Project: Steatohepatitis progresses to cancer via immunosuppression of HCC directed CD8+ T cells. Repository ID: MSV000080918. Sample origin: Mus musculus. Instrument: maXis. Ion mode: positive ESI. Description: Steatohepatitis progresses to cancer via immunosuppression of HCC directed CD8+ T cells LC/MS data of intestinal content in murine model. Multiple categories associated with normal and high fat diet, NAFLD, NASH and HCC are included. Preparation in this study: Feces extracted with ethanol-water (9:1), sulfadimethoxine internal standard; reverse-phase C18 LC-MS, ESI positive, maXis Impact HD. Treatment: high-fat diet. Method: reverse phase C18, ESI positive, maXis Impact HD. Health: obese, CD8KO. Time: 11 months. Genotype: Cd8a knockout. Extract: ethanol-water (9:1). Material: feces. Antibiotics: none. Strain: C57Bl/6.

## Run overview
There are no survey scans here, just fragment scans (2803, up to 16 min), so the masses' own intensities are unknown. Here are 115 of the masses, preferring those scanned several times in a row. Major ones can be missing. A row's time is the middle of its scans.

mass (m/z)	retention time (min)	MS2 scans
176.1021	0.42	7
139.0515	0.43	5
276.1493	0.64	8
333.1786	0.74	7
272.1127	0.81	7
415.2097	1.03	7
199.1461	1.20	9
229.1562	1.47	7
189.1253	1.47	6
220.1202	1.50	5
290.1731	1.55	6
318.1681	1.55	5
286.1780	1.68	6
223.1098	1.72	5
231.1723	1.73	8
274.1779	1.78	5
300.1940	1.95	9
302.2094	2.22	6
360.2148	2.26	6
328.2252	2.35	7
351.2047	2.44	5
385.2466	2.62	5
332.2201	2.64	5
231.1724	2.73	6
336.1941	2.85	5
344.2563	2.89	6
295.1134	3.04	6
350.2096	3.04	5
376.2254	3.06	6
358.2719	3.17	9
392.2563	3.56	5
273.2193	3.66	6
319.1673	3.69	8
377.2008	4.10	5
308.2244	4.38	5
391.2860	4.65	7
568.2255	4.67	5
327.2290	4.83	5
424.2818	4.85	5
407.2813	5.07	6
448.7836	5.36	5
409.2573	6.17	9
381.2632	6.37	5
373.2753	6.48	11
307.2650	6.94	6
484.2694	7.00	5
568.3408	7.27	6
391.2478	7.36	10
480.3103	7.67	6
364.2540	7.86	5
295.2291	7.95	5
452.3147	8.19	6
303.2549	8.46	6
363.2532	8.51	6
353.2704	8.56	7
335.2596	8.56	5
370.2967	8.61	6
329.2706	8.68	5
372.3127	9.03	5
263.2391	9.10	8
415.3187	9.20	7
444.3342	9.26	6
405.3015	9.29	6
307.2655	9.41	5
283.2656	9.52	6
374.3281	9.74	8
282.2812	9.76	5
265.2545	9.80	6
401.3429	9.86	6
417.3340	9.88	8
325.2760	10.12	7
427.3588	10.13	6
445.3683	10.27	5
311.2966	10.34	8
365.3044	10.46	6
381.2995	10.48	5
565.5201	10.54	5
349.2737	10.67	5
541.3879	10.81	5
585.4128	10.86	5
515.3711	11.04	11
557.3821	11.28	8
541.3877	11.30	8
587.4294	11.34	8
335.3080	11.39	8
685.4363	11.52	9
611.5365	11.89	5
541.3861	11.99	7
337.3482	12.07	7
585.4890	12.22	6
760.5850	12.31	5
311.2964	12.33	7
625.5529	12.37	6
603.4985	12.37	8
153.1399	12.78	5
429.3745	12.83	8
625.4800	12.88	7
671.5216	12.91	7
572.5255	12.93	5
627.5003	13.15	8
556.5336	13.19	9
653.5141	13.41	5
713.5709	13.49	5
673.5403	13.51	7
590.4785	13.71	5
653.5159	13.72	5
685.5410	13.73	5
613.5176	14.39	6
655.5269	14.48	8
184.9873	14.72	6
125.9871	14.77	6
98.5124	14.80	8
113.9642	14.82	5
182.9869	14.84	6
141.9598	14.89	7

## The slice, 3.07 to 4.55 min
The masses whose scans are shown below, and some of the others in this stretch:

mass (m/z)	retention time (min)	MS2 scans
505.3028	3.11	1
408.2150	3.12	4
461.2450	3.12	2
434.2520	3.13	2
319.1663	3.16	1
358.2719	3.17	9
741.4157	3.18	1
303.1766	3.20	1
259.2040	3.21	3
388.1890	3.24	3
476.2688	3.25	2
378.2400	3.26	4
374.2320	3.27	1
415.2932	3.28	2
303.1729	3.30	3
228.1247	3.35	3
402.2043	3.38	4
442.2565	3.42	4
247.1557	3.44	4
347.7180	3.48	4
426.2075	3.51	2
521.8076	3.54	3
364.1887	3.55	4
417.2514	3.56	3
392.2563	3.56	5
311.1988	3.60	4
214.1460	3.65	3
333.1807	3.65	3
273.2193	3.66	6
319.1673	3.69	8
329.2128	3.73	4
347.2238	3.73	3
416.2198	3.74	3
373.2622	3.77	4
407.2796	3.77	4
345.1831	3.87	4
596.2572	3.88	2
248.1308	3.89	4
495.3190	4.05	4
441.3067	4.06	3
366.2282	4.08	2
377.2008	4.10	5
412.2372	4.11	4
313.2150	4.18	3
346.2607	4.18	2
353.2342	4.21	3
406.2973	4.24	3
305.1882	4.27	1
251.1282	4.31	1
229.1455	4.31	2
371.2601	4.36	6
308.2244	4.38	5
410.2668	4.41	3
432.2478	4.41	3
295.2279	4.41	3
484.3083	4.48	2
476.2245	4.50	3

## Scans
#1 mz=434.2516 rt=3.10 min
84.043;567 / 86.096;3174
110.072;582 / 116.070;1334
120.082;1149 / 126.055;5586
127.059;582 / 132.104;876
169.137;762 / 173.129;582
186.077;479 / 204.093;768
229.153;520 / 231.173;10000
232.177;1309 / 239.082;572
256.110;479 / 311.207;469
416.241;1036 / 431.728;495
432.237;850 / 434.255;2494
Mass differences fit H2O to 416.241, C8H13NO5 to 231.173. Small ions: 132.104 C6H14NO2+, 120.082 C8H10N+, 116.070 C5H10NO2+, 86.096 C5H12N+.

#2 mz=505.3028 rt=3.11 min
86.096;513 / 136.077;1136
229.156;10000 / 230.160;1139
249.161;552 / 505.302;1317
[M+H]+ of C26H40N4O6; a weak lead is CCC(C)C(NC(=O)C1CCCN1C(=O)C(NC(=O)C(N)Cc1ccc(O)cc1)C(C)CC)C(=O)O or something close to it. Confidence 0.53.
Candidates for C26H40N4O6 [M+H]+, with the chance of each: CCC(C)C(NC(=O)C1CCCN1C(=O)C(NC(=O)C(N)Cc1ccc(O)cc1)C(C)CC)C(=O)O: 38% | CCC(C)C(NC(=O)C1CCCN1C(=O)C(CC(C)C)NC(=O)C(N)Cc1ccc(O)cc1)C(=O)O (in silico): 3% | CCC(C)C(NC(=O)C(N)Cc1ccc(O)cc1)C(=O)N1CCCC1C(=O)NC(CC(C)C)C(=O)O (in silico): 3% | other: 56%
Assigned peaks: 86.096 = C5H12N+ | 136.077 = C8H10NO+ | 229.156 = C11H21N2O3+ | 249.161 = C14H21N2O2+ | 505.302 = C26H41N4O6+ (precursor)

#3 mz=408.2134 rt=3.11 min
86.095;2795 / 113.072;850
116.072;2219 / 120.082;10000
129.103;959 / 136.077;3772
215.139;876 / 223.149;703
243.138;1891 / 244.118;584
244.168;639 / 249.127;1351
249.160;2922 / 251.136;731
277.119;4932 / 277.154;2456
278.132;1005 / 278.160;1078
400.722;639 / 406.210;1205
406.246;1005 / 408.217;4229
[M+H]+ of C20H29N3O6; a weak lead is Phe-Leu-Glu, CC(C)CC(NC(=O)C(N)Cc1ccccc1)C(=O)NC(CCC(=O)O)C(=O)O or something close to it. Confidence 0.51.
Assigned peaks: 113.072 = C5H9N2O+ | 116.072 = C5H10NO2+ | 120.082 = C8H10N+ | 129.103 = C6H13N2O+ | 136.077 = C8H10NO+ | 215.139 = C10H19N2O3+ | 223.149 = C17H19+ | 243.138 = C16H19O2+ | 244.118 = C11H18NO5+ | 249.160 = C14H21N2O2+ | 277.119 = C14H17N2O4+ | 277.154 = C15H21N2O3+ | 278.132 = C17H16N3O+ | 408.217 = C20H30N3O6+ (precursor)

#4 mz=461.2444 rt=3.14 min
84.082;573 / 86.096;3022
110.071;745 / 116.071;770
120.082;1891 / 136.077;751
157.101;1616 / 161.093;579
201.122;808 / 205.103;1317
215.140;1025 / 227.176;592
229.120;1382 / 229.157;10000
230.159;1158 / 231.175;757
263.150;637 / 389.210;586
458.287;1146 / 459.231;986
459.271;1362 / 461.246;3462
C20H37N4O6S+; most likely C20H36N4O6S as [M+H]+. No structure assigned. Confidence 0.89.
Candidates for C20H36N4O6S [M+H]+, with the chance of each: CCC(C)C(NC(=O)C1CCCN1C(=O)C(CCSC)NC(=O)C(N)C(C)O)C(=O)O (in silico): 8% | CSCCC(NC(=O)C(N)C(C)O)C(=O)N1CCCC1C(=O)NC(CC(C)C)C(=O)O (in silico): 3% | other: 89%
Assigned peaks: 84.082 = C5H10N+ | 86.096 = C5H12N+ | 110.071 = C5H8N3+ | 116.071 = C5H10NO2+ | 120.082 = C8H10N+ | 136.077 = C8H10NO+ | 157.101 = C12H13+ | 161.093 = C6H13N2O3+ | 215.140 = C10H19N2O3+ | 227.176 = C12H23N2O2+ | 229.120 = C10H17N2O4+ | 229.157 = C11H21N2O3+ | 231.175 = C16H23O+ | 389.210 = C18H33N2O5S+ loss of C2H4N2O | 461.246 = C20H37N4O6S+ (precursor)

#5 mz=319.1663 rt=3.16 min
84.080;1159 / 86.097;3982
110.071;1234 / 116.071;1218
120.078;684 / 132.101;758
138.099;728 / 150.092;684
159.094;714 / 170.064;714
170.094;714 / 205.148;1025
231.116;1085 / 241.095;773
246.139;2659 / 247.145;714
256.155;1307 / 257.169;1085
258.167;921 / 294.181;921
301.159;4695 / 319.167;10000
C17H23N2O4+; most likely C17H22N2O4 as [M+H]+. No structure assigned. A better scan would help confirm this. Confidence 0.74.
Assigned peaks: 86.097 = C5H12N+ | 116.071 = C5H10NO2+ | 132.101 = C6H14NO2+ | 150.092 = C9H12NO+ | 231.116 = C13H15N2O2+ loss of C4H8O2 | 301.159 = C17H21N2O3+ loss of H2O | 319.167 = C17H23N2O4+ (precursor)

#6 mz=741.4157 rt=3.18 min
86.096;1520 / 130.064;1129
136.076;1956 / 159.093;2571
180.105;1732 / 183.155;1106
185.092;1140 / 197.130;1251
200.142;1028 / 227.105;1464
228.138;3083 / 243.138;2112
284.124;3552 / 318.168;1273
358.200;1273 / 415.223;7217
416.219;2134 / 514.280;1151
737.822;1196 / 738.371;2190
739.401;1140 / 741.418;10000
Small ions: 86.096 C5H12N+.

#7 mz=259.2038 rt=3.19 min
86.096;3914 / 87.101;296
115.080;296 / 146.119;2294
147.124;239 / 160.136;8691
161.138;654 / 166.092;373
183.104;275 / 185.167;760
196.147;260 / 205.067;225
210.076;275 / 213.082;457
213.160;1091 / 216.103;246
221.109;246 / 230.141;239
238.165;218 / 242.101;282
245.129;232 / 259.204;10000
Composition C13H27N2O3+; not identified further. A better scan would help confirm this.

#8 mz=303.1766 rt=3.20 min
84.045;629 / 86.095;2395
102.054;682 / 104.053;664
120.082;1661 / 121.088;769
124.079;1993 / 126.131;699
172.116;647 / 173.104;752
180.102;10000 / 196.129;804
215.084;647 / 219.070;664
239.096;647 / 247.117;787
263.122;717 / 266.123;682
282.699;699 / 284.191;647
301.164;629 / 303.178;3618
Small ions: 84.045 C4H6NO+.

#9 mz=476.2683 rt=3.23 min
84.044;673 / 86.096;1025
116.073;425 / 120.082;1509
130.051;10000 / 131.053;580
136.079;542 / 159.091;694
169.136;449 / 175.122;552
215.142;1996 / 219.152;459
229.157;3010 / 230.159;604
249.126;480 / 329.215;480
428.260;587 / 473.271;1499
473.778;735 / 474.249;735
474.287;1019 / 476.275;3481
Small ions: 130.051 C5H8NO3+, 120.082 C8H10N+, 86.096 C5H12N+.

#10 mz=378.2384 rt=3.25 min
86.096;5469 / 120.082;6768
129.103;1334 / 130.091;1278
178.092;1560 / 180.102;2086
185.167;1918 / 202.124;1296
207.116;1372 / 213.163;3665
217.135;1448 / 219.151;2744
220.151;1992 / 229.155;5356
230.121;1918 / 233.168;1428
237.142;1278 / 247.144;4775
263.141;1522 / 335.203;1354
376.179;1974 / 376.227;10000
C20H32N3O4+; most likely C20H31N3O4 as [M+H]+. No structure assigned. A better scan would help confirm this. Confidence 0.90.
Assigned peaks: 86.096 = C5H12N+ | 120.082 = C8H10N+ | 129.103 = C6H13N2O+ | 180.102 = C10H14NO2+ | 185.167 = C10H21N2O+ | 202.124 = C13H16NO+ | 207.116 = C11H15N2O2+ | 213.163 = C16H21+ | 217.135 = C13H17N2O+ | 219.151 = C13H19N2O+ | 229.155 = C11H21N2O3+ | 233.168 = C14H21N2O+ | 247.144 = C14H19N2O2+ | 263.141 = C14H19N2O3+

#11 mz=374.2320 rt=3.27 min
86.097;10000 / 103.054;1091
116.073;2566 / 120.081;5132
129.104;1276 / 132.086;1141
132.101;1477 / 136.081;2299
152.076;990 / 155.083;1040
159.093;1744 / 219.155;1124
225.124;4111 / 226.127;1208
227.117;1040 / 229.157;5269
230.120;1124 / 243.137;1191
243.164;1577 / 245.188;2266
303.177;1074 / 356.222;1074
Tentative composition C17H32N3O6+. This ion alone may not settle the call. Confidence 0.54.
Assigned peaks: 86.097 = C5H12N+ | 103.054 = C8H7+ | 116.073 = C5H10NO2+ | 120.081 = C8H10N+ | 132.101 = C6H14NO2+ | 155.083 = C7H11N2O2+ | 159.093 = C10H11N2+ | 225.124 = C11H17N2O3+ | 229.157 = C11H21N2O3+ | 230.120 = C14H16NO2+ | 243.137 = C11H19N2O4+ | 245.188 = C12H25N2O3+ | 356.222 = C17H30N3O5+ loss of H2O

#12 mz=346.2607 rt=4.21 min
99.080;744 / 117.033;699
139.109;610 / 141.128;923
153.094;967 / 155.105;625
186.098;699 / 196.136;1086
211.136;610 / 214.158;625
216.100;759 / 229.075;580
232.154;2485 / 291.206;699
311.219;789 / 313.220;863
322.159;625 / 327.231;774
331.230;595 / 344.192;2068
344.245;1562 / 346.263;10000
No annotation.

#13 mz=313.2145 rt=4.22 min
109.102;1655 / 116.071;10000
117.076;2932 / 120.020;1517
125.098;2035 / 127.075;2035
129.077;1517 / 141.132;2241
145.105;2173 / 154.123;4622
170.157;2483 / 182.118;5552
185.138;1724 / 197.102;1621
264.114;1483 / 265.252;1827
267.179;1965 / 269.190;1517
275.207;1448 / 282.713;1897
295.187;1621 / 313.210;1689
Tentative composition C16H29N2O4+. A better scan would help confirm this.

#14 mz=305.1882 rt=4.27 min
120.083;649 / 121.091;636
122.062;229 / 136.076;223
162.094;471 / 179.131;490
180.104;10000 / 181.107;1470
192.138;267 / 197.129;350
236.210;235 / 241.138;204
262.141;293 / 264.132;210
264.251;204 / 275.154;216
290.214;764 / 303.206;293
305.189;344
C17H25N2O3+; most likely C17H24N2O3 as [M+H]+. No structure assigned. A better scan would help confirm this. Confidence 0.78.
Assigned peaks: 180.104 = C10H14NO2+ | 305.189 = C17H25N2O3+ (precursor)

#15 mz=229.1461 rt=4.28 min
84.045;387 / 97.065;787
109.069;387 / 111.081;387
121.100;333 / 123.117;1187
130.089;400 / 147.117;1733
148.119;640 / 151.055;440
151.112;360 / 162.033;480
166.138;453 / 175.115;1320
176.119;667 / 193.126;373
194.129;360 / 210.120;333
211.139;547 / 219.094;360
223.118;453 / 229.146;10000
Composition C12H21O4+; not identified further. A better scan would help confirm this.

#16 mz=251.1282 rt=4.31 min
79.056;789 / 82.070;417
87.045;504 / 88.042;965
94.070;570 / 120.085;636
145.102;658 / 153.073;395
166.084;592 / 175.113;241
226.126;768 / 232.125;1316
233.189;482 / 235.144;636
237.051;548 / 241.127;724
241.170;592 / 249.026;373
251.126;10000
Tentative composition C12H20NaO4+. This ion alone may not settle the call.

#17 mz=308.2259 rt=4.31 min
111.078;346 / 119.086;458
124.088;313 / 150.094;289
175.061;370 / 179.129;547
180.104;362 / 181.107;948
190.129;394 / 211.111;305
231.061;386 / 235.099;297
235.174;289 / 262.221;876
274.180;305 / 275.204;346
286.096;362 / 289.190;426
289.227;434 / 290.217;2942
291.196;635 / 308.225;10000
Tentative composition C18H30NO3+. A better scan would help confirm this.

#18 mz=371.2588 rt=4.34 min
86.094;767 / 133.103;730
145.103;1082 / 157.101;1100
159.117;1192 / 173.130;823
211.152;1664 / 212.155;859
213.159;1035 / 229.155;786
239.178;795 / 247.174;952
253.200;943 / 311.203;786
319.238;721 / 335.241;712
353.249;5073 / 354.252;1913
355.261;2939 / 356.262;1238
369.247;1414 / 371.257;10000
Composition C24H35O3+; not identified further. May be an in-source fragment.

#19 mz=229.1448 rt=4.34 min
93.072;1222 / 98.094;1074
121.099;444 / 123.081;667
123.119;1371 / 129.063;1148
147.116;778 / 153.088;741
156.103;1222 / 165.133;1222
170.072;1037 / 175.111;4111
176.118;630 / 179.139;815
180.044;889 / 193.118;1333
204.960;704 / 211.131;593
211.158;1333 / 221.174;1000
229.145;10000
C12H21O4+; most likely C12H20O4 as [M+H]+. No structure assigned.

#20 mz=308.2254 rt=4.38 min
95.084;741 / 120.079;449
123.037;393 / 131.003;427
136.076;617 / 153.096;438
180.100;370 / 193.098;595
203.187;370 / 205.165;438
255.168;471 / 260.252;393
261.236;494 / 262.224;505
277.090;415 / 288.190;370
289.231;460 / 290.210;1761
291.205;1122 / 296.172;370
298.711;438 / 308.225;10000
Composition C18H30NO3+; not identified further. A better scan would help confirm this.

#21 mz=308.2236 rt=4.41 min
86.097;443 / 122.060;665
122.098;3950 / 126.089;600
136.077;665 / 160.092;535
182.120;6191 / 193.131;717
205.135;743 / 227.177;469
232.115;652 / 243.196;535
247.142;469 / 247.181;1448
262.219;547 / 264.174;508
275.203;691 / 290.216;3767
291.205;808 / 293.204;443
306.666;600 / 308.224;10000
C18H30NO3+; most likely C18H29NO3 as [M+H]+. No structure assigned. Confidence 0.80.
Candidates for C18H29NO3 [M+H]+, with the chance of each: 3-(1,3,5-trimethyl-4-octanoylpyrrol-2-yl)propanoic acid, CCCCCCCC(=O)c1c(C)c(CCC(=O)O)n(C)c1C: 21% | O=C(O)CC1(CN2CC3(CCCCC3)CC2=O)CCCCC1: 11% | other: 68%
Assigned peaks: 86.097 = C5H12N+ | 122.060 = C7H8NO+ | 122.098 = C8H12N+ | 136.077 = C8H10NO+ | 182.120 = C10H16NO2+ | 243.196 = C14H27O3+ loss of C4H3N | 262.219 = C17H28NO+ loss of CH2O2 | 308.224 = C18H30NO3+ (precursor)

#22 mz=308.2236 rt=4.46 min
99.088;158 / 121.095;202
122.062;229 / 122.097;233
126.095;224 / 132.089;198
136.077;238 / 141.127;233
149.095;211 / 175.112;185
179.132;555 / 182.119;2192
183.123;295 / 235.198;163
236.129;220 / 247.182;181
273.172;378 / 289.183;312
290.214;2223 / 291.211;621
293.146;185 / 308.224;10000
C18H30NO3+; most likely C18H29NO3 as [M+H]+. No structure assigned. Confidence 0.81.
Assigned peaks: 122.062 = C7H8NO+ | 122.097 = C8H12N+ | 136.077 = C8H10NO+ | 141.127 = C9H17O+ | 175.112 = C12H15O+ | 182.119 = C10H16NO2+ | 236.129 = C13H18NO3+ loss of C5H12 | 290.214 = C18H28NO2+ loss of H2O | 308.224 = C18H30NO3+ (precursor)

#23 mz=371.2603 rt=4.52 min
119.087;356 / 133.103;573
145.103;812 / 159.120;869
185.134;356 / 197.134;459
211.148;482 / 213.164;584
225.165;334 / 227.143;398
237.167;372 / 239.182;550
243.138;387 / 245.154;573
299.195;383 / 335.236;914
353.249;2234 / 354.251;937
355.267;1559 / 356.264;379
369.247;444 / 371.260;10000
C24H35O3+; most likely C24H38O5 as [M+H-2H2O]+. No structure assigned. Confidence 0.71. Likely class: Steroids and steroid derivatives.
Assigned peaks: 119.087 = C9H11+ | 133.103 = C10H13+ | 145.103 = C11H13+ | 185.134 = C14H17+ | 197.134 = C15H17+ | 211.148 = C16H19+ | 213.164 = C16H21+ | 225.165 = C17H21+ | 227.143 = C16H19O+ | 237.167 = C18H21+ | 239.182 = C18H23+ | 243.138 = C16H19O2+ | 245.154 = C16H21O2+ | 335.236 = C24H31O+ loss of 2 H2O | 353.249 = C24H33O2+ loss of H2O | 371.260 = C24H35O3+ (precursor)

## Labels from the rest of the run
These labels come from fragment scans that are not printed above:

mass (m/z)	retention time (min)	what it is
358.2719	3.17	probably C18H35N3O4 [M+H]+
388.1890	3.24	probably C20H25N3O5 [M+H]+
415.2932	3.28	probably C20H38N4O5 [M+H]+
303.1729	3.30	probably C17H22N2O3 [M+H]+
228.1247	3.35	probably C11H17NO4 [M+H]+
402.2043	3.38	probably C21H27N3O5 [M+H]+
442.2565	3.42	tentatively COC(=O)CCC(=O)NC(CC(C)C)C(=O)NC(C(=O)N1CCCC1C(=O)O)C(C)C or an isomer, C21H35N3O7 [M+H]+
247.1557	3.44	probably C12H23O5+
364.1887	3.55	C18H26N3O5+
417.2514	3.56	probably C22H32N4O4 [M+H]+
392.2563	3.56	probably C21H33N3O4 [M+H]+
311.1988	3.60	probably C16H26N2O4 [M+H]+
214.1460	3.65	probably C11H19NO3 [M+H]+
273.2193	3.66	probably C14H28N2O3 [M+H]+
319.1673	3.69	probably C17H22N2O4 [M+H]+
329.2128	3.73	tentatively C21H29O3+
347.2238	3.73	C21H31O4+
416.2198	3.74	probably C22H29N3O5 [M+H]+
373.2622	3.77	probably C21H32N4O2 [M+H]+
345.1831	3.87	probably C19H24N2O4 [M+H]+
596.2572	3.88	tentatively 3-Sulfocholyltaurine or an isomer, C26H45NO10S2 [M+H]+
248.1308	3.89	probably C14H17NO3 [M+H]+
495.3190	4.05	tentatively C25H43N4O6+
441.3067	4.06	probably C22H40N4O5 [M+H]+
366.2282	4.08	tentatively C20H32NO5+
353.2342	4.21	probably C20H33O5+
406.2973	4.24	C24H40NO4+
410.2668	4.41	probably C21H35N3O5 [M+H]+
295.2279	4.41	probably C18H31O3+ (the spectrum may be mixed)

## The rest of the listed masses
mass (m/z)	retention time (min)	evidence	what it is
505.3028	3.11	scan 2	tentatively CCC(C)C(NC(=O)C1CCCN1C(=O)C(NC(=O)C(N)Cc1ccc(O)cc1)C(C)CC)C(=O)O or an isomer, C26H40N4O6 [M+H]+
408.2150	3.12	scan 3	tentatively Phe-Leu-Glu or an isomer, C20H29N3O6 [M+H]+
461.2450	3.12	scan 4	probably C20H36N4O6S [M+H]+
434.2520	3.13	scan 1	unknown
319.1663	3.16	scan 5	probably C17H22N2O4 [M+H]+
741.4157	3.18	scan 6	unknown
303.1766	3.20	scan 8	unknown
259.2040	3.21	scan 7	probably C13H27N2O3+
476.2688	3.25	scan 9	unknown
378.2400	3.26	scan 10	probably C20H31N3O4 [M+H]+
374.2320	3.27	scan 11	tentatively C17H32N3O6+
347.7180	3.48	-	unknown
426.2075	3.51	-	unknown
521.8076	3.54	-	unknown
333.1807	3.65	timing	probably [M+Na]+ of the molecule that gives 311.1988 (C16H26N2O4)
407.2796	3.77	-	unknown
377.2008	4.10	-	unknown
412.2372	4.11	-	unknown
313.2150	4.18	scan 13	tentatively C16H29N2O4+
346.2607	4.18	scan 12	unknown
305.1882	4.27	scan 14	probably C17H24N2O3 [M+H]+
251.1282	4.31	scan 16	tentatively C12H20NaO4+
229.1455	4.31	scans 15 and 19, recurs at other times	probably C12H20O4 [M+H]+ (perhaps background, or a peak's tail)
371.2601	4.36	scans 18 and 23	probably C24H38O5 [M+H-2H2O]+
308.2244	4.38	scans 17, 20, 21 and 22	probably C18H29NO3 [M+H]+
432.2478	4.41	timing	probably [M+Na]+ of the molecule that gives 410.2668 (C21H35N3O5)
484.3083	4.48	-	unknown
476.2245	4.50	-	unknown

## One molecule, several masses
- At 3.60 min, 2 masses probably come from one molecule, C16H26N2O4: 311.1988 [M+H]+ and 333.1807 [M+Na]+.
- At 4.41 min, 2 masses probably come from one molecule, C21H35N3O5: 410.2668 [M+H]+ and 432.2478 [M+Na]+.